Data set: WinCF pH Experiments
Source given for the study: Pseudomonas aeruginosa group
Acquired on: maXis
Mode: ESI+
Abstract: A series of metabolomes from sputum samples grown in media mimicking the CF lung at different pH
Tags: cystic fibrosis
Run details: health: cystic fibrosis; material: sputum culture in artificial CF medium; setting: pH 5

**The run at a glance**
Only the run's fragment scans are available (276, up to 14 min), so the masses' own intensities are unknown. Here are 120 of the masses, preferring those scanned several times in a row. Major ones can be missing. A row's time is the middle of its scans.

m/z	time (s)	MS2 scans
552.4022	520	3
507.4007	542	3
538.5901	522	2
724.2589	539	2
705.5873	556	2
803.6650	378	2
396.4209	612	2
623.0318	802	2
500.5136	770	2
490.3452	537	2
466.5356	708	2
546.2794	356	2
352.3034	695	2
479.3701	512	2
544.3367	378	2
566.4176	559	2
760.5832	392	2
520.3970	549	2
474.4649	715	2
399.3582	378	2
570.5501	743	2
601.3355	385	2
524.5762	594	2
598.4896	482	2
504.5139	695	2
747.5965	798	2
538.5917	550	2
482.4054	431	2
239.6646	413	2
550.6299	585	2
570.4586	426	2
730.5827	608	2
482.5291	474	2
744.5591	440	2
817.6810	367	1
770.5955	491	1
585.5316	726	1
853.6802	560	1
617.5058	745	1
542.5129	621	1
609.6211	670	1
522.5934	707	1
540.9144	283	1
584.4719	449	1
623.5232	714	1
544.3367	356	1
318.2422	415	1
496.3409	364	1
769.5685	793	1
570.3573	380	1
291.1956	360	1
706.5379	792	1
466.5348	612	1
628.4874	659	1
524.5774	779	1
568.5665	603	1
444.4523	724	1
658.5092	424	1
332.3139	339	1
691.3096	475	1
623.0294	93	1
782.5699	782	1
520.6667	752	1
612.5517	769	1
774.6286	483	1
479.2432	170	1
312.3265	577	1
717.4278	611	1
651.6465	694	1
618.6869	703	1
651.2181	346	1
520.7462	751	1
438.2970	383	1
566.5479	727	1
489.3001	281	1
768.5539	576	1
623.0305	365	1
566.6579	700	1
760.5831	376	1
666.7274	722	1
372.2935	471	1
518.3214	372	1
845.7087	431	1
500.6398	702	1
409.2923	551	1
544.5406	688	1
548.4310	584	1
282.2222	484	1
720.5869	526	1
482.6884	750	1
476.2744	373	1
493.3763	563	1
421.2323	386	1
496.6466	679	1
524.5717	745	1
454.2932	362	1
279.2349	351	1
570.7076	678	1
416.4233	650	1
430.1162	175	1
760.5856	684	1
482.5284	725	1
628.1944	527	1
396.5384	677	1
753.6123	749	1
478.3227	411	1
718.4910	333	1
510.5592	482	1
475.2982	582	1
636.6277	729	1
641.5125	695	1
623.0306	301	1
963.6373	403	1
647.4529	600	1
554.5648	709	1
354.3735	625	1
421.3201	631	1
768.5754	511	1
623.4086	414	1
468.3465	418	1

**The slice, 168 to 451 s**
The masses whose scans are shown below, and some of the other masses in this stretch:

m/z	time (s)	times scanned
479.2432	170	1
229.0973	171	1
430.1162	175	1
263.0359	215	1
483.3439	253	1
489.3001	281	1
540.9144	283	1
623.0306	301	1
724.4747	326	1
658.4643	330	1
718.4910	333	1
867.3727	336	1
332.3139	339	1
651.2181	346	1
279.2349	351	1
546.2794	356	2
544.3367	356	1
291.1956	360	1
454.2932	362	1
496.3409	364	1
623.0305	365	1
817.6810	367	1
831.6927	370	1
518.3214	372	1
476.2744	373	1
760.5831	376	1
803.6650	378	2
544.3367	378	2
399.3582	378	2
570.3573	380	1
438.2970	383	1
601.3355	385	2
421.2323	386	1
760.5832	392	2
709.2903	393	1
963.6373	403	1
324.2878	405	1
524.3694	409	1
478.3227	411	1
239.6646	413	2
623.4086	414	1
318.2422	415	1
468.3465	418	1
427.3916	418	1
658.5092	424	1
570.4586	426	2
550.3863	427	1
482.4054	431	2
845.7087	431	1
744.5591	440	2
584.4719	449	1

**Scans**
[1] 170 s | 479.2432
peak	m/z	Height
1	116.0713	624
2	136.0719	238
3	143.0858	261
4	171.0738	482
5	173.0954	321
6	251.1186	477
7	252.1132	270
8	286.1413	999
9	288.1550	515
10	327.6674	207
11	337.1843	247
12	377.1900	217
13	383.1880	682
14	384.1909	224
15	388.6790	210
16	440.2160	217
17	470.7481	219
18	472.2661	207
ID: Low-mass fragments fit 143.0858 C11H11+, 116.0713 C5H10NO2+.

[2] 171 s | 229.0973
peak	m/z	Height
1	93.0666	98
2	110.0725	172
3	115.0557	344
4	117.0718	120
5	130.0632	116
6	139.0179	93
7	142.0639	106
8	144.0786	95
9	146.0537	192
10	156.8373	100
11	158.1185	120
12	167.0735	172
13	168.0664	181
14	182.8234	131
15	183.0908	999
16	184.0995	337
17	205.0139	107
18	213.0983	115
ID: Ion C13H13N2O2+, likely [M+H]+ of C13H12N2O2; structure open. (p = 0.84).
Peak formulas, by exact mass:
- 184.0995 C12H12N2+•
- 183.0908 C12H11N2+
- 167.0735 C12H9N+•
- 142.0639 C10H8N+

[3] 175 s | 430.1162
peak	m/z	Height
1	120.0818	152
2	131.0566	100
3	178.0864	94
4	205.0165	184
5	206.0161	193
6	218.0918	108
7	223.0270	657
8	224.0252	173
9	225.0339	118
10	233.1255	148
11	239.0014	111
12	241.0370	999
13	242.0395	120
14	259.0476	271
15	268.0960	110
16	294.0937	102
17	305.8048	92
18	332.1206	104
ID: Not annotated.

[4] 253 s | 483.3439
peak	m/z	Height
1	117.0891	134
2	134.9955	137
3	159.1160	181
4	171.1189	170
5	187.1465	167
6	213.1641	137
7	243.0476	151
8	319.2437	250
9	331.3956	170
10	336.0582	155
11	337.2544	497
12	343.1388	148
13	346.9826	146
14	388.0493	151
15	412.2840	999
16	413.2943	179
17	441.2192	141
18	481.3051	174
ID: [M+NH4]+ of C26H43NO6; a weak lead is glycocholic acid, CC(CCC(=O)NCC(=O)O)C1CCC2C3C(O)CC4CC(O)CCC4(C)C3CC(O)C12C or something close to it. Much of the strong signal is not assigned to this ion.

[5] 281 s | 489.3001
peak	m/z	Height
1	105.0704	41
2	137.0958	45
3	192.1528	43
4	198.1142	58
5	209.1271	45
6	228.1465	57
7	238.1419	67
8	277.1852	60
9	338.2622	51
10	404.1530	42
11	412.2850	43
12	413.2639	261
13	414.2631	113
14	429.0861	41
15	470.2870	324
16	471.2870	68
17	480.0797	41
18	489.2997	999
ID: Ion formula probably C26H43NNaO6+. The selected precursor is its M+1 isotope peak. (p = 0.56)

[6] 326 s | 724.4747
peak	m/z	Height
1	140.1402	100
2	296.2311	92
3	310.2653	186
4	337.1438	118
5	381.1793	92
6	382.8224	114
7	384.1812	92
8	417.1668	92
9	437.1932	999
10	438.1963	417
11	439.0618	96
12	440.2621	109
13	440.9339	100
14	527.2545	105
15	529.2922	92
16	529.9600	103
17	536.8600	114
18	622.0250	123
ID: Ion formula probably C41H67NNaO8+. Another ion of the same compound would help confirm this. (p = 0.75).
Peak formulas, by exact mass:
- 437.1932 C24H30NaO6+
- 384.1812 C22H26NO5+
- 337.1438 C21H21O4+
- 310.2653 C23H34+•

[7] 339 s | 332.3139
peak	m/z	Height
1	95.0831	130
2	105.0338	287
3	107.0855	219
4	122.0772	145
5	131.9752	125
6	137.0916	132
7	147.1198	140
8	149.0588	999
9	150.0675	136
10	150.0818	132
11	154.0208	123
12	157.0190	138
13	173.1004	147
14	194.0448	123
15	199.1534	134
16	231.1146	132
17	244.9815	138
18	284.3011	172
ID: Ion formula probably C19H42NO3+. A better scan would help confirm this. Much of the strong signal is not assigned to this ion.

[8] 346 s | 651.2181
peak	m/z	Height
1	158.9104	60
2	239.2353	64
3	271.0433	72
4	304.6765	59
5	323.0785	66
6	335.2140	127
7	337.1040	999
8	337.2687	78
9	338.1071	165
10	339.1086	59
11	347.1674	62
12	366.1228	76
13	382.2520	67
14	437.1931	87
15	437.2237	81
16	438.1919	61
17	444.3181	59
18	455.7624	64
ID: Formula candidates: C29H41NaO13P+ 0.14.

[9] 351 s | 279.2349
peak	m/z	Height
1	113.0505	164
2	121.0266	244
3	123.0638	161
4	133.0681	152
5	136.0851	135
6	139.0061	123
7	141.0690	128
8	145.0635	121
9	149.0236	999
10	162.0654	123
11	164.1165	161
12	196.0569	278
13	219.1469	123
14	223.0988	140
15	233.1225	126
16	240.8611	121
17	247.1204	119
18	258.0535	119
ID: No confident match or formula.

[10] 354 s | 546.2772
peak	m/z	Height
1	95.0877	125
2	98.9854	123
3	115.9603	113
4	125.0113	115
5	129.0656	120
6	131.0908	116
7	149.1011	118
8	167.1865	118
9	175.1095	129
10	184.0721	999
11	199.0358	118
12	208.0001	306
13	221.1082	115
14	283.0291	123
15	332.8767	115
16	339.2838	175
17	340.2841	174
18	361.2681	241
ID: Ion formula probably C24H46NNaO9P+. Another ion of the same compound would help confirm this. (p = 0.59).
Peak formulas, by exact mass:
- 175.1095 C10H16NaO+
- 125.0113 C5H3NO3+•

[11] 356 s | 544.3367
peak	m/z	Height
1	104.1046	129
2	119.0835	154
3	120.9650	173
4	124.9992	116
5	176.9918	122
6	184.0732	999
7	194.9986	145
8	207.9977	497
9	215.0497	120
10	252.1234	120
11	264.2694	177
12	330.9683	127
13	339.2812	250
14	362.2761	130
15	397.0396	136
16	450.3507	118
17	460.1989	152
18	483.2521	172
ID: Ion formula probably C28H51NO7P+. A better scan would help confirm this. (p = 0.83).
Peak formulas, by exact mass:
- 264.2694 C18H34N+
- 252.1234 C13H18NO4+
- 184.0732 C5H15NO4P+
- 124.9992 C2H6O4P+

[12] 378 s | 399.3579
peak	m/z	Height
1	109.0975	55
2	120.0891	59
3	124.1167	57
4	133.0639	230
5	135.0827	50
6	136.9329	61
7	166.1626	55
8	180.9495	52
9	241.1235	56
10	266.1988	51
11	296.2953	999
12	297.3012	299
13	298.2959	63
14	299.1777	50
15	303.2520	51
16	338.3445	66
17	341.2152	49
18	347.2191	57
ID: Ion C23H47N2O3+, likely [M+H]+ of C23H46N2O3; structure open. (p = 0.93).
Possible structures for C23H46N2O3 [M+H]+ (probability):
- pendecamaine, CCCCCCCCCCCCCCCC(=O)NCCC[N+](C)(C)CC(=O)[O-] (0.50)
- none of these (0.50)
Peak formulas, by exact mass:
- 296.2953 C19H38NO+
- 133.0639 C9H9O+

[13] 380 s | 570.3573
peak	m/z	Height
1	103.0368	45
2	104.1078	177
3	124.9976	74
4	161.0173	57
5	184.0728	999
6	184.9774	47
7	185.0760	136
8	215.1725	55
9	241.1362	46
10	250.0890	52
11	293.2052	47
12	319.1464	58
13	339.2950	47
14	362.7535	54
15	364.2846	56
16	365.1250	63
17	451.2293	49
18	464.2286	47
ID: [M+H]+ of LPC 22:5, C30H52NO7P (rule-based lipid annotation). The chain is known only by its carbons and double bonds.
Peak formulas, by exact mass:
- 364.2846 C22H38NO3+
- 184.0728 C5H15NO4P+
- 104.1078 C5H14NO+

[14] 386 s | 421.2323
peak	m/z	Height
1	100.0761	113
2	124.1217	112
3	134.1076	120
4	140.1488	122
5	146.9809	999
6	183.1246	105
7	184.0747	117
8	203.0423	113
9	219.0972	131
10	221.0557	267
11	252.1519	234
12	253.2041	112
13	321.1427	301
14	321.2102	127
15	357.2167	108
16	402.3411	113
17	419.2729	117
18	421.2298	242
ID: Tentatively Tri(butoxyethyl)phosphate, CCCCOCCOP(=O)(OCCOCCCC)OCCOCCCC (C18H39O7P, [M+Na]+). (p = 0.62).
Possible structures for C18H39O7P [M+Na]+ (probability):
- Tri(butoxyethyl)phosphate, CCCCOCCOP(=O)(OCCOCCCC)OCCOCCCC (0.69)
- none of these (0.31)
Peak formulas, by exact mass:
- 421.2298 C18H39NaO7P+ (precursor)
- 357.2167 C17H35NaO4P+
- 321.1427 C12H27NaO6P+
- 146.9809 C2H5NaO4P+

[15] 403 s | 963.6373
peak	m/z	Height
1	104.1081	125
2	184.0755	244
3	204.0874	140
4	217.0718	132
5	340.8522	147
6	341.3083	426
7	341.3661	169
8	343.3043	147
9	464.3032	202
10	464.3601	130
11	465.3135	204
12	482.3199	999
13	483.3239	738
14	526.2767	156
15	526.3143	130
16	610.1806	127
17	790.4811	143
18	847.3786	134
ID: Composition C46H97N2O14P2+; not identified further. A better scan would help confirm this. (p = 0.92).
Peak formulas, by exact mass:
- 217.0718 C9H13O6+
- 204.0874 C8H14NO5+
- 184.0755 C12H10NO+

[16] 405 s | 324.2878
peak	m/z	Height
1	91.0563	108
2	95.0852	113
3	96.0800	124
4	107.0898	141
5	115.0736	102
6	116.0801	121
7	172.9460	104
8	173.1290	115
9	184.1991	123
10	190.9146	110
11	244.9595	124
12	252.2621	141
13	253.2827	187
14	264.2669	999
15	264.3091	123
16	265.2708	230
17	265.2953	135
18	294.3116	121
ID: Composition C20H38NO2+; not identified further. A better scan would help confirm this. Much of the strong signal is not assigned to this ion.

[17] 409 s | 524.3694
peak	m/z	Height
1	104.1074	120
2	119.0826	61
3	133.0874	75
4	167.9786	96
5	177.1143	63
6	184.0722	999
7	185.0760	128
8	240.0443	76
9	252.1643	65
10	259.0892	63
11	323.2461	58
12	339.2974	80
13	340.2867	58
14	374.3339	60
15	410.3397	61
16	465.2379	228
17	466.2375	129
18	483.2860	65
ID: Fragments are those of a lysophosphatidylcholine. Mass fits LPC 18:0, C26H54NO7P, as [M+H]+.
Peak formulas, by exact mass:
- 410.3397 C21H49NO4P+
- 184.0722 C5H15NO4P+
- 104.1074 C5H14NO+

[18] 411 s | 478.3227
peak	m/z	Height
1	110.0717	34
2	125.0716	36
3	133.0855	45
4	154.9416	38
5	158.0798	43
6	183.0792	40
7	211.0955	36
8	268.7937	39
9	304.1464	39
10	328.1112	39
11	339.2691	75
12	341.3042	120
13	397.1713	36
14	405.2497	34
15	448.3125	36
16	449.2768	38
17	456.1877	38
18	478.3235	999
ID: Precursor loses CH2O to 448.3125. Low-mass fragments fit 125.0716 C6H9N2O+.

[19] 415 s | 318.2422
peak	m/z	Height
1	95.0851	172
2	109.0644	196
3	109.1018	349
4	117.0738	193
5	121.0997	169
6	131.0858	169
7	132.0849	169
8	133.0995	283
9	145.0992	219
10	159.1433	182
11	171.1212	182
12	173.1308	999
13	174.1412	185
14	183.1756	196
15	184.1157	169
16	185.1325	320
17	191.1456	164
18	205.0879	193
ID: Low-mass fragments fit 131.0858 C10H11+, 109.1018 C8H13+, 95.0851 C7H11+.

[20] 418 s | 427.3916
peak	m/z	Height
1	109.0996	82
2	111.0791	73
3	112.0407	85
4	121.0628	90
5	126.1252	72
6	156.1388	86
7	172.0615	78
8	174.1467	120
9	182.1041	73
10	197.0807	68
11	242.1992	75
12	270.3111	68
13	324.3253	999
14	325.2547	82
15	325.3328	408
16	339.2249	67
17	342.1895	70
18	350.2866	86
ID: Ion C25H51N2O3+, likely [M+H]+ of C25H50N2O3; structure open. A better scan would help confirm this. (p = 0.71).
Possible structures for C25H50N2O3 [M+H]+ (probability):
- carboxymethyl-dimethyl-[3-(octadecanoylamino)propyl]azanium, CCCCCCCCCCCCCCCCCC(=O)NCCC[N+](C)(C)CC(=O)[O-] (0.23)
- CC(C)CCCCCCCCCCCCCCC(=O)NCCC[N+](C)(C)CC(=O)[O-] (0.04)
- none of these (0.73)
Peak formulas, by exact mass:
- 324.3253 C21H42NO+
- 156.1388 C9H18NO+

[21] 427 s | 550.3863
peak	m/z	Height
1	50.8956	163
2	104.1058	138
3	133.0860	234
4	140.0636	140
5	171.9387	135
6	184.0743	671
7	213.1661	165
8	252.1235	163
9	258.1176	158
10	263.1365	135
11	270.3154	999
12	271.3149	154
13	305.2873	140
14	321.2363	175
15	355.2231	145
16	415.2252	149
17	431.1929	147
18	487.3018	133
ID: lysophosphatidylcholine; LPC 20:1; C28H56NO7P; [M+H]+.
Peak formulas, by exact mass:
- 355.2231 C16H36O6P+
- 270.3154 C18H40N+
- 252.1235 C13H18NO4+
- 104.1058 C5H14NO+

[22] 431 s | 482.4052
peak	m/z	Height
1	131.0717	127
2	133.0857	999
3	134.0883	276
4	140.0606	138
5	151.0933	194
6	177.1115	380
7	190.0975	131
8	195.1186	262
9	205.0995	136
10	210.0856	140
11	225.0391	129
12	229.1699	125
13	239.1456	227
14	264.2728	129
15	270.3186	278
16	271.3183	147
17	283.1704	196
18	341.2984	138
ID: Ion formula probably C25H56NO7+. This spectrum alone may not be enough to confirm it.

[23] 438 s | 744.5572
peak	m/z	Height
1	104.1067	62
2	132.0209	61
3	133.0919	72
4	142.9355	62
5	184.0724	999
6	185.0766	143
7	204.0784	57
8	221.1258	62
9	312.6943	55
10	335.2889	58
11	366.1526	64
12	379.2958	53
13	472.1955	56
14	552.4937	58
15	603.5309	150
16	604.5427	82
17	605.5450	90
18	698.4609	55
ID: Ion formula probably C41H79NO8P+. (p = 0.74). Likely class: Glycerophospholipids.
Peak formulas, by exact mass:
- 604.5427 C35H75NO4P+
- 603.5309 C39H71O4+
- 379.2958 C20H44O4P+
- 204.0784 C8H15NO3P+
- 184.0724 C5H15NO4P+
- 104.1067 C5H14NO+

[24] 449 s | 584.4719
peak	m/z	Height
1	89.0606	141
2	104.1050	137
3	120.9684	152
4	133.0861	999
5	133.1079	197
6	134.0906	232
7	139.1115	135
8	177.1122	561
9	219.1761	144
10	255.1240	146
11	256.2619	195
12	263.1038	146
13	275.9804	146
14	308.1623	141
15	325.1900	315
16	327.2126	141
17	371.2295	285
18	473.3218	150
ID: [M+NH4]+ of C30H62O9; a weak lead is CCCCCCCCCCCCCCOCCOCCOCCOCCOCCOCCOCCOCCO or something close to it.

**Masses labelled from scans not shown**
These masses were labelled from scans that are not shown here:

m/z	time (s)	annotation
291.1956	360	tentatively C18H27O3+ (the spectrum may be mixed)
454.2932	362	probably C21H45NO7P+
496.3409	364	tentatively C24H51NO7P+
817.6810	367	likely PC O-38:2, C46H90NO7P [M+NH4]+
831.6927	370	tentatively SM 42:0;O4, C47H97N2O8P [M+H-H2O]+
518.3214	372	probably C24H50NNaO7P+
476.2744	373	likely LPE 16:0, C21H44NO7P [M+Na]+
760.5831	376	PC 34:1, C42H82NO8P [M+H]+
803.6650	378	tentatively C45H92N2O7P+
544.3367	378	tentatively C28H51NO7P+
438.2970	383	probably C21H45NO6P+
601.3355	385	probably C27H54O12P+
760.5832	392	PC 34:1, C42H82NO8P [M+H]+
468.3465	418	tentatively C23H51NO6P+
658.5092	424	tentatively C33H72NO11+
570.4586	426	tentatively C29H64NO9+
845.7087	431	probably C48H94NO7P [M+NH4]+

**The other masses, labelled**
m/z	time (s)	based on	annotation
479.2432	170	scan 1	not assigned
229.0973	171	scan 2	probably C13H12N2O2 [M+H]+
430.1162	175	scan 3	not assigned
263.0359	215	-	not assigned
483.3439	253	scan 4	tentatively glycocholic acid or an isomer, C26H43NO6 [M+NH4]+ (the spectrum may be mixed)
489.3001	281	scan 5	perhaps an isotope peak of C26H43NNaO6+
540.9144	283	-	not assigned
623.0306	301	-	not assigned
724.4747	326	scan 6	tentatively C41H67NNaO8+
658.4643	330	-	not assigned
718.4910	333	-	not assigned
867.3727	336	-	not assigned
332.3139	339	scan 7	tentatively C19H42NO3+ (the spectrum may be mixed)
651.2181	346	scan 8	not assigned
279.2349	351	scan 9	not assigned
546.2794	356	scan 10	tentatively C24H46NNaO9P+
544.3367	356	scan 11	tentatively C28H51NO7P+
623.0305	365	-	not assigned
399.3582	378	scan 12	probably C23H46N2O3 [M+H]+
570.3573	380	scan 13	LPC 22:5, C30H52NO7P [M+H]+
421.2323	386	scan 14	tentatively Tri(butoxyethyl)phosphate, C18H39O7P [M+Na]+, usually a lab contaminant
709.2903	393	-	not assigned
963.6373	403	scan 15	probably C46H97N2O14P2+
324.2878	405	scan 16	probably C20H38NO2+ (the spectrum may be mixed)
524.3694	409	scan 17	LPC 18:0, C26H54NO7P [M+H]+
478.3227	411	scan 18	not assigned
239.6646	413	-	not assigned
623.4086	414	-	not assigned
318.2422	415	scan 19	not assigned
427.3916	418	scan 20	probably C25H50N2O3 [M+H]+
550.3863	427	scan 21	LPC 20:1, C28H56NO7P [M+H]+
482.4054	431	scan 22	tentatively C25H56NO7+
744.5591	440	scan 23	tentatively C41H79NO8P+
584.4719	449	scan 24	tentatively CCCCCCCCCCCCCCOCCOCCOCCOCCOCCOCCOCCOCCO or an isomer, C30H62O9 [M+NH4]+, usually a lab contaminant